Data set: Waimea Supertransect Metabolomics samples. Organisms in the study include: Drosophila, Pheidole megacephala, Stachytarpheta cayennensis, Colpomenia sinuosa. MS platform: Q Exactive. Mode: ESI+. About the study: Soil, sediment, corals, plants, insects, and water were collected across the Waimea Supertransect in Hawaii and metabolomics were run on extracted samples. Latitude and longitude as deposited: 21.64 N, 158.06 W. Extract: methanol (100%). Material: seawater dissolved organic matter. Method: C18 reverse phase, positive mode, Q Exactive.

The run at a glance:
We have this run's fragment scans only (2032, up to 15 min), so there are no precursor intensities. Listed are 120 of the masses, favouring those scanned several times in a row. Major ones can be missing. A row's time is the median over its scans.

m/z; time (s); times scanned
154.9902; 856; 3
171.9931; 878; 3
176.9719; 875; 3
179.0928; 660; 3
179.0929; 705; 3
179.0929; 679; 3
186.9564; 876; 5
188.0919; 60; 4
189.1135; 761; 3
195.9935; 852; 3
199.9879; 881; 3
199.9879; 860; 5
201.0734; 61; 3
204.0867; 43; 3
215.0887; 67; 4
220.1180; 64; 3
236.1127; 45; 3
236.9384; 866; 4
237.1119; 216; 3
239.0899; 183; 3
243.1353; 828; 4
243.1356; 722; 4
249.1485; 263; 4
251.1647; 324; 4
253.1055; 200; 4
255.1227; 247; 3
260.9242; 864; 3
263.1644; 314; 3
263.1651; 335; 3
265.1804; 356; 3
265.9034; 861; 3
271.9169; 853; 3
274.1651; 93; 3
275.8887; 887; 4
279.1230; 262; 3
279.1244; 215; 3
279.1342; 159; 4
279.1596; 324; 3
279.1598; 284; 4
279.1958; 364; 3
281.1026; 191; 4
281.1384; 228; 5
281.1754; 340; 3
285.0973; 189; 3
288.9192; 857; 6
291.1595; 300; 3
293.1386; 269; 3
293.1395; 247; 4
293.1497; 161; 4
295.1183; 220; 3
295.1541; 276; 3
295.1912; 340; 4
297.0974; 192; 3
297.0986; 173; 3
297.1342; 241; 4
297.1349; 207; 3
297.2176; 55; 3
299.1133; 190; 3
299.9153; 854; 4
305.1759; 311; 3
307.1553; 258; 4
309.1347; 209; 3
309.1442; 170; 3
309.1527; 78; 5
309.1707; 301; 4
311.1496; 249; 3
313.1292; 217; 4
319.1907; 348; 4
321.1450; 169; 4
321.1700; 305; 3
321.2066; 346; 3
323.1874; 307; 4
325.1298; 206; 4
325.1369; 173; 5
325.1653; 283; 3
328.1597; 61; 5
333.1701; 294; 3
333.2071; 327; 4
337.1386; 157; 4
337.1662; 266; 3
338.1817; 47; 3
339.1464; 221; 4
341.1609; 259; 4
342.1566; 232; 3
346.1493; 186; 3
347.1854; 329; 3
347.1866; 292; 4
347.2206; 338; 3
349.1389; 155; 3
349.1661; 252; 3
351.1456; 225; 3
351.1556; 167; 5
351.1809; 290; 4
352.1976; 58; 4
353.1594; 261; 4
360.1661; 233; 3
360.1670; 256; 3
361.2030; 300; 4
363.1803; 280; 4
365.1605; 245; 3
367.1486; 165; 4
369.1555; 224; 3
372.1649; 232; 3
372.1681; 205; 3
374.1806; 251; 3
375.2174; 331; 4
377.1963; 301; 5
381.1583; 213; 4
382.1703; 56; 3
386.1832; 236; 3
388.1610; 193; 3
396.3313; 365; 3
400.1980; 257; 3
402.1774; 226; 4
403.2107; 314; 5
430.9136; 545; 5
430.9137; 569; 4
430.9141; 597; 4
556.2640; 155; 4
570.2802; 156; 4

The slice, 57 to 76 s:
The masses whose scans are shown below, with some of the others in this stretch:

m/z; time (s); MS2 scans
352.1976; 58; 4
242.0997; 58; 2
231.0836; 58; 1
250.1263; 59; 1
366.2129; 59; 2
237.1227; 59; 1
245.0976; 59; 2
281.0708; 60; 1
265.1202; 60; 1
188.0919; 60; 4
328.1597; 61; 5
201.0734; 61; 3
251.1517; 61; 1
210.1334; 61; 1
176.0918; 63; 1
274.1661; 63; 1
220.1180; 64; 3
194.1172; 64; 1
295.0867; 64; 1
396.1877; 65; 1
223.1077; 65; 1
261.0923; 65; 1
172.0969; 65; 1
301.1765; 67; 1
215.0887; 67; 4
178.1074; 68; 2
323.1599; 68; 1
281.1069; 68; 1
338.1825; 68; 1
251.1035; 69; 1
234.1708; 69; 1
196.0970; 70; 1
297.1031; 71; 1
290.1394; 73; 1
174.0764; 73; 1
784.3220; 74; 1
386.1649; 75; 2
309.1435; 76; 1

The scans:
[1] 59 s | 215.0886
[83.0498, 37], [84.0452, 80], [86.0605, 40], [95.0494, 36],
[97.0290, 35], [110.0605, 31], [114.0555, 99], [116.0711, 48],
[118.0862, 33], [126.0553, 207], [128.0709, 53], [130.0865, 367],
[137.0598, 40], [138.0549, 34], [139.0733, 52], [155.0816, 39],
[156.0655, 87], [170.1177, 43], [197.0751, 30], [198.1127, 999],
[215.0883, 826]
No confident formula. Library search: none.

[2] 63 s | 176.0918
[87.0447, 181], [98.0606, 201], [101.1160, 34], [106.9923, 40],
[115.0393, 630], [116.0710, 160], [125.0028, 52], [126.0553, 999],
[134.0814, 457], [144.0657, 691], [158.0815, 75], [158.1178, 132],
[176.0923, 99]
Likely formula C7H13NO4 ([M+H]+, ion C7H14NO4+).
Peak assignments:
  87.0447 = C4H7O2+ (C3H7NO2 lost)
  98.0606 = C5H8NO+ (C2H6O3 lost)
  115.0393 = C5H7O3+ (C2H7NO lost)
  116.0710 = C5H10NO2+ (C2H4O2 lost)
  126.0553 = C6H8NO2+
  134.0814 = C5H12NO3+ (C2H2O lost)
  144.0657 = C6H10NO3+ (CH4O lost)
  158.0815 = C7H12NO3+ (H2O lost)
  176.0923 = C7H14NO4+ (precursor)

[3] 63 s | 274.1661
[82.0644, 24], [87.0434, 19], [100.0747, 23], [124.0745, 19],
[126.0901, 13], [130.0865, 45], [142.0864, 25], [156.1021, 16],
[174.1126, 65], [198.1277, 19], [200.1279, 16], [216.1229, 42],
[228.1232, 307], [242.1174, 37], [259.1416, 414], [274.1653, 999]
Formula candidates: C13H24NO5+ 0.20. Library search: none.

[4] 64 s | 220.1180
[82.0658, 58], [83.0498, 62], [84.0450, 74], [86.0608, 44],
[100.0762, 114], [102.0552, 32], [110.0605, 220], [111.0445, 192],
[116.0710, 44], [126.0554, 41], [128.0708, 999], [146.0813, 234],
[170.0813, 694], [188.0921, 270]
Ion formula C9H18NO5+; adduct and structure open. Class: Organooxygen compounds.
Peak assignments:
  82.0658 = C5H8N+
  83.0498 = C5H7O+
  84.0450 = C4H6NO+
  86.0608 = C4H8NO+
  100.0762 = C5H10NO+
  110.0605 = C6H8NO+
  111.0445 = C6H7O2+
  116.0710 = C5H10NO2+
  126.0554 = C6H8NO2+
  128.0708 = C6H10NO2+ (C3H8O3 lost)
  146.0813 = C6H12NO3+ (C3H6O2 lost)
  170.0813 = C8H12NO3+
  188.0921 = C8H14NO4+ (CH4O lost)

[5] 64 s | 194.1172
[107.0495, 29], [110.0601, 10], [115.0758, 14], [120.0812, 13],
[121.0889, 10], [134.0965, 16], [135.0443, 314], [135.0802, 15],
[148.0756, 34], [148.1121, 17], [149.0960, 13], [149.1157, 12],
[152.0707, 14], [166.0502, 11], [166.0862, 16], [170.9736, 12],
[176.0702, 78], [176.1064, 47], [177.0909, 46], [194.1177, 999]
Ion formula C11H16NO2+; adduct and structure open.
Peak assignments:
  107.0495 = C7H7O+ (C4H9NO lost)
  115.0758 = C6H11O2+ (C5H5N lost)
  120.0812 = C8H10N+ (C3H6O2 lost)
  134.0965 = C9H12N+ (C2H4O2 lost)
  135.0443 = C8H7O2+ (C3H9N lost)
  135.0802 = C9H11O+ (C2H5NO lost)
  148.0756 = C9H10NO+ (C2H6O lost)
  148.1121 = C10H14N+ (CH2O2 lost)
  149.0960 = C10H13O+ (CH3NO lost)
  152.0707 = C8H10NO2+ (C3H6 lost)
  166.0862 = C9H12NO2+ (C2H4 lost)
  177.0909 = C11H13O2+ (NH3 lost)
  194.1177 = C11H16NO2+ (precursor)

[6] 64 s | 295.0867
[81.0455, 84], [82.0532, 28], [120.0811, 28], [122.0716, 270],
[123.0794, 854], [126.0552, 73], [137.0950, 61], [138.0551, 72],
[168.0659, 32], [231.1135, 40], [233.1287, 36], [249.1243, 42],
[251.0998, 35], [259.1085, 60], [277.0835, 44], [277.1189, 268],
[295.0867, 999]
Ion formula probably C12H15N4O3S+.
Peak assignments:
  81.0455 = C4H5N2+
  122.0716 = C6H8N3+
  123.0794 = C6H9N3+•
  126.0552 = C6H8NO2+
  138.0551 = C7H8NO2+
  295.0867 = C12H15N4O3S+ (precursor)
Structure candidates for C12H14N4O3S [M+H]+, most likely first:
  Cc1ncc(Cn2c(C)c(CC(=O)O)sc2=O)c(N)n1 (in silico) 0.14
  Cc1ncc(C[n+]2csc(C(O)C(=O)[O-])c2C)c(N)n1 (in silico) 0.03
  not listed 0.83

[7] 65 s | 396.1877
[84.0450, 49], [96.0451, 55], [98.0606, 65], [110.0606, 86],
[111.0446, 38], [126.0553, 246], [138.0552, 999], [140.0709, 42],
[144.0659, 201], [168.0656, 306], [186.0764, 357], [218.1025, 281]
[M+H]+ of C16H29NO10; a weak lead is COC1OC(C)C(OC2OC(CO)C(O)C(OC)C2NC(C)=O)C(O)C1O or something close to it. Class: Organooxygen compounds.
Peak assignments:
  84.0450 = C4H6NO+
  96.0451 = C5H6NO+
  98.0606 = C5H8NO+
  110.0606 = C6H8NO+
  126.0553 = C6H8NO2+
  138.0552 = C7H8NO2+
  140.0709 = C7H10NO2+
  144.0659 = C6H10NO3+
  168.0656 = C8H10NO3+
  186.0764 = C8H12NO4+
  218.1025 = C9H16NO5+

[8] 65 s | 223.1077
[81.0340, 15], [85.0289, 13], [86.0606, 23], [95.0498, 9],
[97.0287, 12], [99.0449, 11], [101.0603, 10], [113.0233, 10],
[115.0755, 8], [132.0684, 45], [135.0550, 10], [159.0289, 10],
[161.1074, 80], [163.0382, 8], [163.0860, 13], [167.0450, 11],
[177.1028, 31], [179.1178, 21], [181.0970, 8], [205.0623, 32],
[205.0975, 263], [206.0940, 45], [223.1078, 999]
Likely formula C11H14N2O3 ([M+H]+, ion C11H15N2O3+).
Peak assignments:
  81.0340 = C5H5O+
  85.0289 = C4H5O2+
  86.0606 = C4H8NO+
  97.0287 = C5H5O2+
  99.0449 = C5H7O2+
  132.0684 = C8H8N2+•
  161.1074 = C10H13N2+ (CH2O3 lost)
  167.0450 = C7H7N2O3+ (C4H8 lost)
  177.1028 = C10H13N2O+ (CH2O2 lost)
  179.1178 = C10H15N2O+ (CO2 lost)
  205.0975 = C11H13N2O2+ (H2O lost)
  223.1078 = C11H15N2O3+ (precursor)

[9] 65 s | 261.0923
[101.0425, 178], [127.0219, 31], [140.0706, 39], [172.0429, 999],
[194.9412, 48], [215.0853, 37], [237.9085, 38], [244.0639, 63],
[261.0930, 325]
Likely formula C10H16N2O4S ([M+H]+, ion C10H17N2O4S+). Class: Carboxylic acids and derivatives.
Peak assignments:
  101.0425 = C5H9S+
  172.0429 = C7H10NO2S+ (C3H7NO2 lost)
  244.0639 = C10H14NO4S+ (NH3 lost)
  261.0930 = C10H17N2O4S+ (precursor)

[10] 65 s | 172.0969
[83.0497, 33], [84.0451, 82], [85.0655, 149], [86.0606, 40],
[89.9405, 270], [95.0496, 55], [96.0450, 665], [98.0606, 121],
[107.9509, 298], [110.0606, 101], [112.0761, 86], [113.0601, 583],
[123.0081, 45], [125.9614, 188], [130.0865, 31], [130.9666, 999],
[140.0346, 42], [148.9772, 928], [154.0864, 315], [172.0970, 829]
Ion formula probably C8H14NO3+.

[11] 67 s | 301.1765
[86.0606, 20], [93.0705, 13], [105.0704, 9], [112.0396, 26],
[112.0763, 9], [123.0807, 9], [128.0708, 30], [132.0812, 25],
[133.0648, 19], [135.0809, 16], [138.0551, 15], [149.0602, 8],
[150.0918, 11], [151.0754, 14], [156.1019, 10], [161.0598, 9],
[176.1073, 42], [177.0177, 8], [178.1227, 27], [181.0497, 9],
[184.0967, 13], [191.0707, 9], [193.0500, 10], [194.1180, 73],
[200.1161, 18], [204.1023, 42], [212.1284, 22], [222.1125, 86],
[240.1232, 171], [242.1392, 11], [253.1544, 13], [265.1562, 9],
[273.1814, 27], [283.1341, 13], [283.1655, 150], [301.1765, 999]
Ion formula C14H25N2O5+; adduct and structure open.
Peak assignments:
  86.0606 = C4H8NO+
  93.0705 = C7H9+
  105.0704 = C8H9+
  112.0396 = C5H6NO2+
  112.0763 = C6H10NO+
  123.0807 = C8H11O+
  128.0708 = C6H10NO2+
  132.0812 = C9H10N+
  133.0648 = C9H9O+
  135.0809 = C9H11O+
  138.0551 = C7H8NO2+
  149.0602 = C9H9O2+
  150.0918 = C9H12NO+
  151.0754 = C9H11O2+
  156.1019 = C8H14NO2+
  161.0598 = C10H9O2+
  176.1073 = C11H14NO+
  178.1227 = C11H16NO+
  184.0967 = C9H14NO3+
  191.0707 = C11H11O3+
  194.1180 = C11H16NO2+
  204.1023 = C12H14NO2+
  212.1284 = C11H18NO3+ (C3H7NO2 lost)
  222.1125 = C12H16NO3+
  240.1232 = C12H18NO4+ (C2H7NO lost)
  242.1392 = C12H20NO4+ (C2H5NO lost)
  265.1562 = C14H21N2O3+ (2 H2O lost)
  273.1814 = C13H25N2O4+ (CO lost)
  283.1655 = C14H23N2O4+ (H2O lost)
  301.1765 = C14H25N2O5+ (precursor)

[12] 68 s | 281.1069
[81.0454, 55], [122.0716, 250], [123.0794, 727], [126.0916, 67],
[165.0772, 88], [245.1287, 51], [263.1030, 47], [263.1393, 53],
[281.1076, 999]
Tentatively Cc1ncc(Cn2c(C)c(CCO)sc2=O)c(N)n1 (C12H16N4O2S, [M+H]+).
Peak assignments:
  81.0454 = C4H5N2+
  122.0716 = C6H8N3+
  123.0794 = C6H9N3+•
  126.0916 = C7H12NO+
  165.0772 = C7H9N4O+
  281.1076 = C12H17N4O2S+ (precursor)
Structure candidates for C12H16N4O2S [M+H]+, most likely first:
  Cc1ncc(Cn2c(C)c(CCO)sc2=O)c(N)n1 0.64
  not listed 0.36

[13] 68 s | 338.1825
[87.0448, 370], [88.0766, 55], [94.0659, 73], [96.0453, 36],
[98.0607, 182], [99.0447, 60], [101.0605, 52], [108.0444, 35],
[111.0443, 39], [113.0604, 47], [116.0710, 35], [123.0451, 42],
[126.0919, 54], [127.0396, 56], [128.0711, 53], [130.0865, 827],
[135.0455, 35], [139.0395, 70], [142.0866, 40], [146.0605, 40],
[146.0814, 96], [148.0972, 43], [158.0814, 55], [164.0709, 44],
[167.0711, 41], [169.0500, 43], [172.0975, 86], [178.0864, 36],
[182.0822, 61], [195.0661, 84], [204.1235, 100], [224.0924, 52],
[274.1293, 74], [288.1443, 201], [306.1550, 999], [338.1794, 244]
Likely formula C14H27NO8 ([M+H]+, ion C14H28NO8+). Class: Organooxygen compounds.
Peak assignments:
  87.0448 = C4H7O2+
  88.0766 = C4H10NO+
  94.0659 = C6H8N+
  98.0607 = C5H8NO+
  99.0447 = C5H7O2+
  101.0605 = C5H9O2+
  113.0604 = C6H9O2+
  123.0451 = C7H7O2+
  126.0919 = C7H12NO+
  127.0396 = C6H7O3+
  128.0711 = C6H10NO2+
  130.0865 = C6H12NO2+
  139.0395 = C7H7O3+
  146.0605 = C9H8NO+
  146.0814 = C6H12NO3+
  148.0972 = C6H14NO3+
  158.0814 = C7H12NO3+
  164.0709 = C9H10NO2+
  167.0711 = C9H11O3+
  169.0500 = C8H9O4+
  172.0975 = C8H14NO3+
  182.0822 = C9H12NO3+
  204.1235 = C9H18NO4+
  224.0924 = C11H14NO4+
  274.1293 = C12H20NO6+
  288.1443 = C13H22NO6+
  306.1550 = C13H24NO7+ (CH4O lost)
  338.1794 = C14H28NO8+ (precursor)

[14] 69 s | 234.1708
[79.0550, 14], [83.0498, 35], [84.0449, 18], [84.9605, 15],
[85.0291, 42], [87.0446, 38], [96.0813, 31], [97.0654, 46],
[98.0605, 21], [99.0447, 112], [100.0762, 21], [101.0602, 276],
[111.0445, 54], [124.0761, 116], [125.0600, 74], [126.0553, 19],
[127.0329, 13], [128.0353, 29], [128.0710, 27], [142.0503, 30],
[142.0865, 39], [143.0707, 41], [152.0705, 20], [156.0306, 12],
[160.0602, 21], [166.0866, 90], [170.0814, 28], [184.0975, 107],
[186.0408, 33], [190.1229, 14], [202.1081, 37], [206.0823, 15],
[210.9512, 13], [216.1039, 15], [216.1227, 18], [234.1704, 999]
Small ions: 101.0602 C5H9O2+, 100.0762 C5H10NO+, 87.0446 C4H7O2+. Formula candidates: C11H24NO4+ 0.22. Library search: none.

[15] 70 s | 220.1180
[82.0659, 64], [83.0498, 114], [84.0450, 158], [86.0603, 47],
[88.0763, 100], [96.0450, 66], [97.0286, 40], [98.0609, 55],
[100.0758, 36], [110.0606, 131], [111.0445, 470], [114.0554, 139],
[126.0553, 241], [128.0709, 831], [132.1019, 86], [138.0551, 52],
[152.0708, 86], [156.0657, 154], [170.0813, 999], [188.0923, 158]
Likely formula C9H17NO5 ([M+H]+, ion C9H18NO5+). Class: Organooxygen compounds.
Peak assignments:
  82.0659 = C5H8N+
  83.0498 = C5H7O+
  84.0450 = C4H6NO+
  86.0603 = C4H8NO+
  88.0763 = C4H10NO+
  96.0450 = C5H6NO+
  97.0286 = C5H5O2+
  98.0609 = C5H8NO+
  110.0606 = C6H8NO+
  111.0445 = C6H7O2+
  114.0554 = C5H8NO2+
  126.0553 = C6H8NO2+
  128.0709 = C6H10NO2+ (C3H8O3 lost)
  132.1019 = C6H14NO2+ (C3H4O3 lost)
  138.0551 = C7H8NO2+
  152.0708 = C8H10NO2+
  156.0657 = C7H10NO3+
  170.0813 = C8H12NO3+
  188.0923 = C8H14NO4+ (CH4O lost)

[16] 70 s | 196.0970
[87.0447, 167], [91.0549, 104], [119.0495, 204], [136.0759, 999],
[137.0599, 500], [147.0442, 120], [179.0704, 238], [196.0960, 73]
[M+H]+, C10H13NO3, COC(=O)C(N)Cc1ccc(O)cc1, Tyrosine methyl ester [level 2]. Compound class: Carboxylic acids and derivatives.
Peak assignments:
  91.0549 = C7H7+ benzyl/tropylium
  119.0495 = C8H7O+ (C2H7NO2 lost)
  136.0759 = C8H10NO+ tyrosine immonium
  137.0599 = C8H9O2+ (C2H5NO lost)
  147.0442 = C9H7O2+
  179.0704 = C10H11O3+ (NH3 lost)
  196.0960 = C10H14NO3+ (precursor)

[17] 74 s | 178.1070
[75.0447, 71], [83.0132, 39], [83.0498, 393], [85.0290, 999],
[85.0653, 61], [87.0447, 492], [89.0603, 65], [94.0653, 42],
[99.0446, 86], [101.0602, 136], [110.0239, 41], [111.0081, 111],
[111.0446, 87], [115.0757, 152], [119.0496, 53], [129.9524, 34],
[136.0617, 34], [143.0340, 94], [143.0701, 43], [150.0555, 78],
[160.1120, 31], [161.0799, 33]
Ion formula C7H16NO4+; adduct and structure open.
Peak assignments:
  75.0447 = C3H7O2+
  83.0498 = C5H7O+
  85.0290 = C4H5O2+
  85.0653 = C5H9O+ (C2H7NO3 lost)
  87.0447 = C4H7O2+ (C3H9NO2 lost)
  89.0603 = C4H9O2+ (C3H7NO2 lost)
  99.0446 = C5H7O2+
  101.0602 = C5H9O2+ (C2H7NO2 lost)
  111.0446 = C6H7O2+
  115.0757 = C6H11O2+ (CH5NO2 lost)
  143.0701 = C7H11O3+ (H2O + NH3 lost)

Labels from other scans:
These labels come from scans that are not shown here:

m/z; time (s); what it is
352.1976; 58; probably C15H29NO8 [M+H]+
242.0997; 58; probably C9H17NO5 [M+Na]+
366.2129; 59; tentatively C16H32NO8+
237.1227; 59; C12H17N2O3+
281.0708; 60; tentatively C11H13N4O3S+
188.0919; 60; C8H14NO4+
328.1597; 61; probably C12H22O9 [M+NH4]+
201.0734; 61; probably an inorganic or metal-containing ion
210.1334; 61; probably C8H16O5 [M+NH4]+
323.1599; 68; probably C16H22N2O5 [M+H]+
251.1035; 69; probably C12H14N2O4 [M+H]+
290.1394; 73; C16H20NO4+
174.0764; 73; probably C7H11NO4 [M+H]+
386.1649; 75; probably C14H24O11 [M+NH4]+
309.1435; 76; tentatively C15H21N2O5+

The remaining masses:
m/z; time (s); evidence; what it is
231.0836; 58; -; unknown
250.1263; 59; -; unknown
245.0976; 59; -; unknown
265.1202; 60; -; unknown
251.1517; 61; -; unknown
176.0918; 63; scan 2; probably C7H13NO4 [M+H]+
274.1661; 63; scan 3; unknown
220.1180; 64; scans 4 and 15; probably C9H17NO5 [M+H]+
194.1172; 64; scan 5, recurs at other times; C11H16NO2+ (perhaps background, or a peak's tail)
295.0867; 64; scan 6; tentatively C12H15N4O3S+
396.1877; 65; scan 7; tentatively COC1OC(C)C(OC2OC(CO)C(O)C(OC)C2NC(C)=O)C(O)C1O or an isomer, C16H29NO10 [M+H]+
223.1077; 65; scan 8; probably C11H14N2O3 [M+H]+
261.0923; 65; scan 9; probably C10H16N2O4S [M+H]+
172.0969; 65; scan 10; tentatively C8H14NO3+
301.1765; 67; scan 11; C14H25N2O5+
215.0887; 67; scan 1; unknown
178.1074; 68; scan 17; C7H16NO4+
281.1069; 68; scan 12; tentatively Cc1ncc(Cn2c(C)c(CCO)sc2=O)c(N)n1, C12H16N4O2S [M+H]+
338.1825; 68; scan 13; probably C14H27NO8 [M+H]+
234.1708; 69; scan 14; unknown
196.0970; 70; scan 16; putatively Tyrosine methyl ester, C10H13NO3 [M+H]+
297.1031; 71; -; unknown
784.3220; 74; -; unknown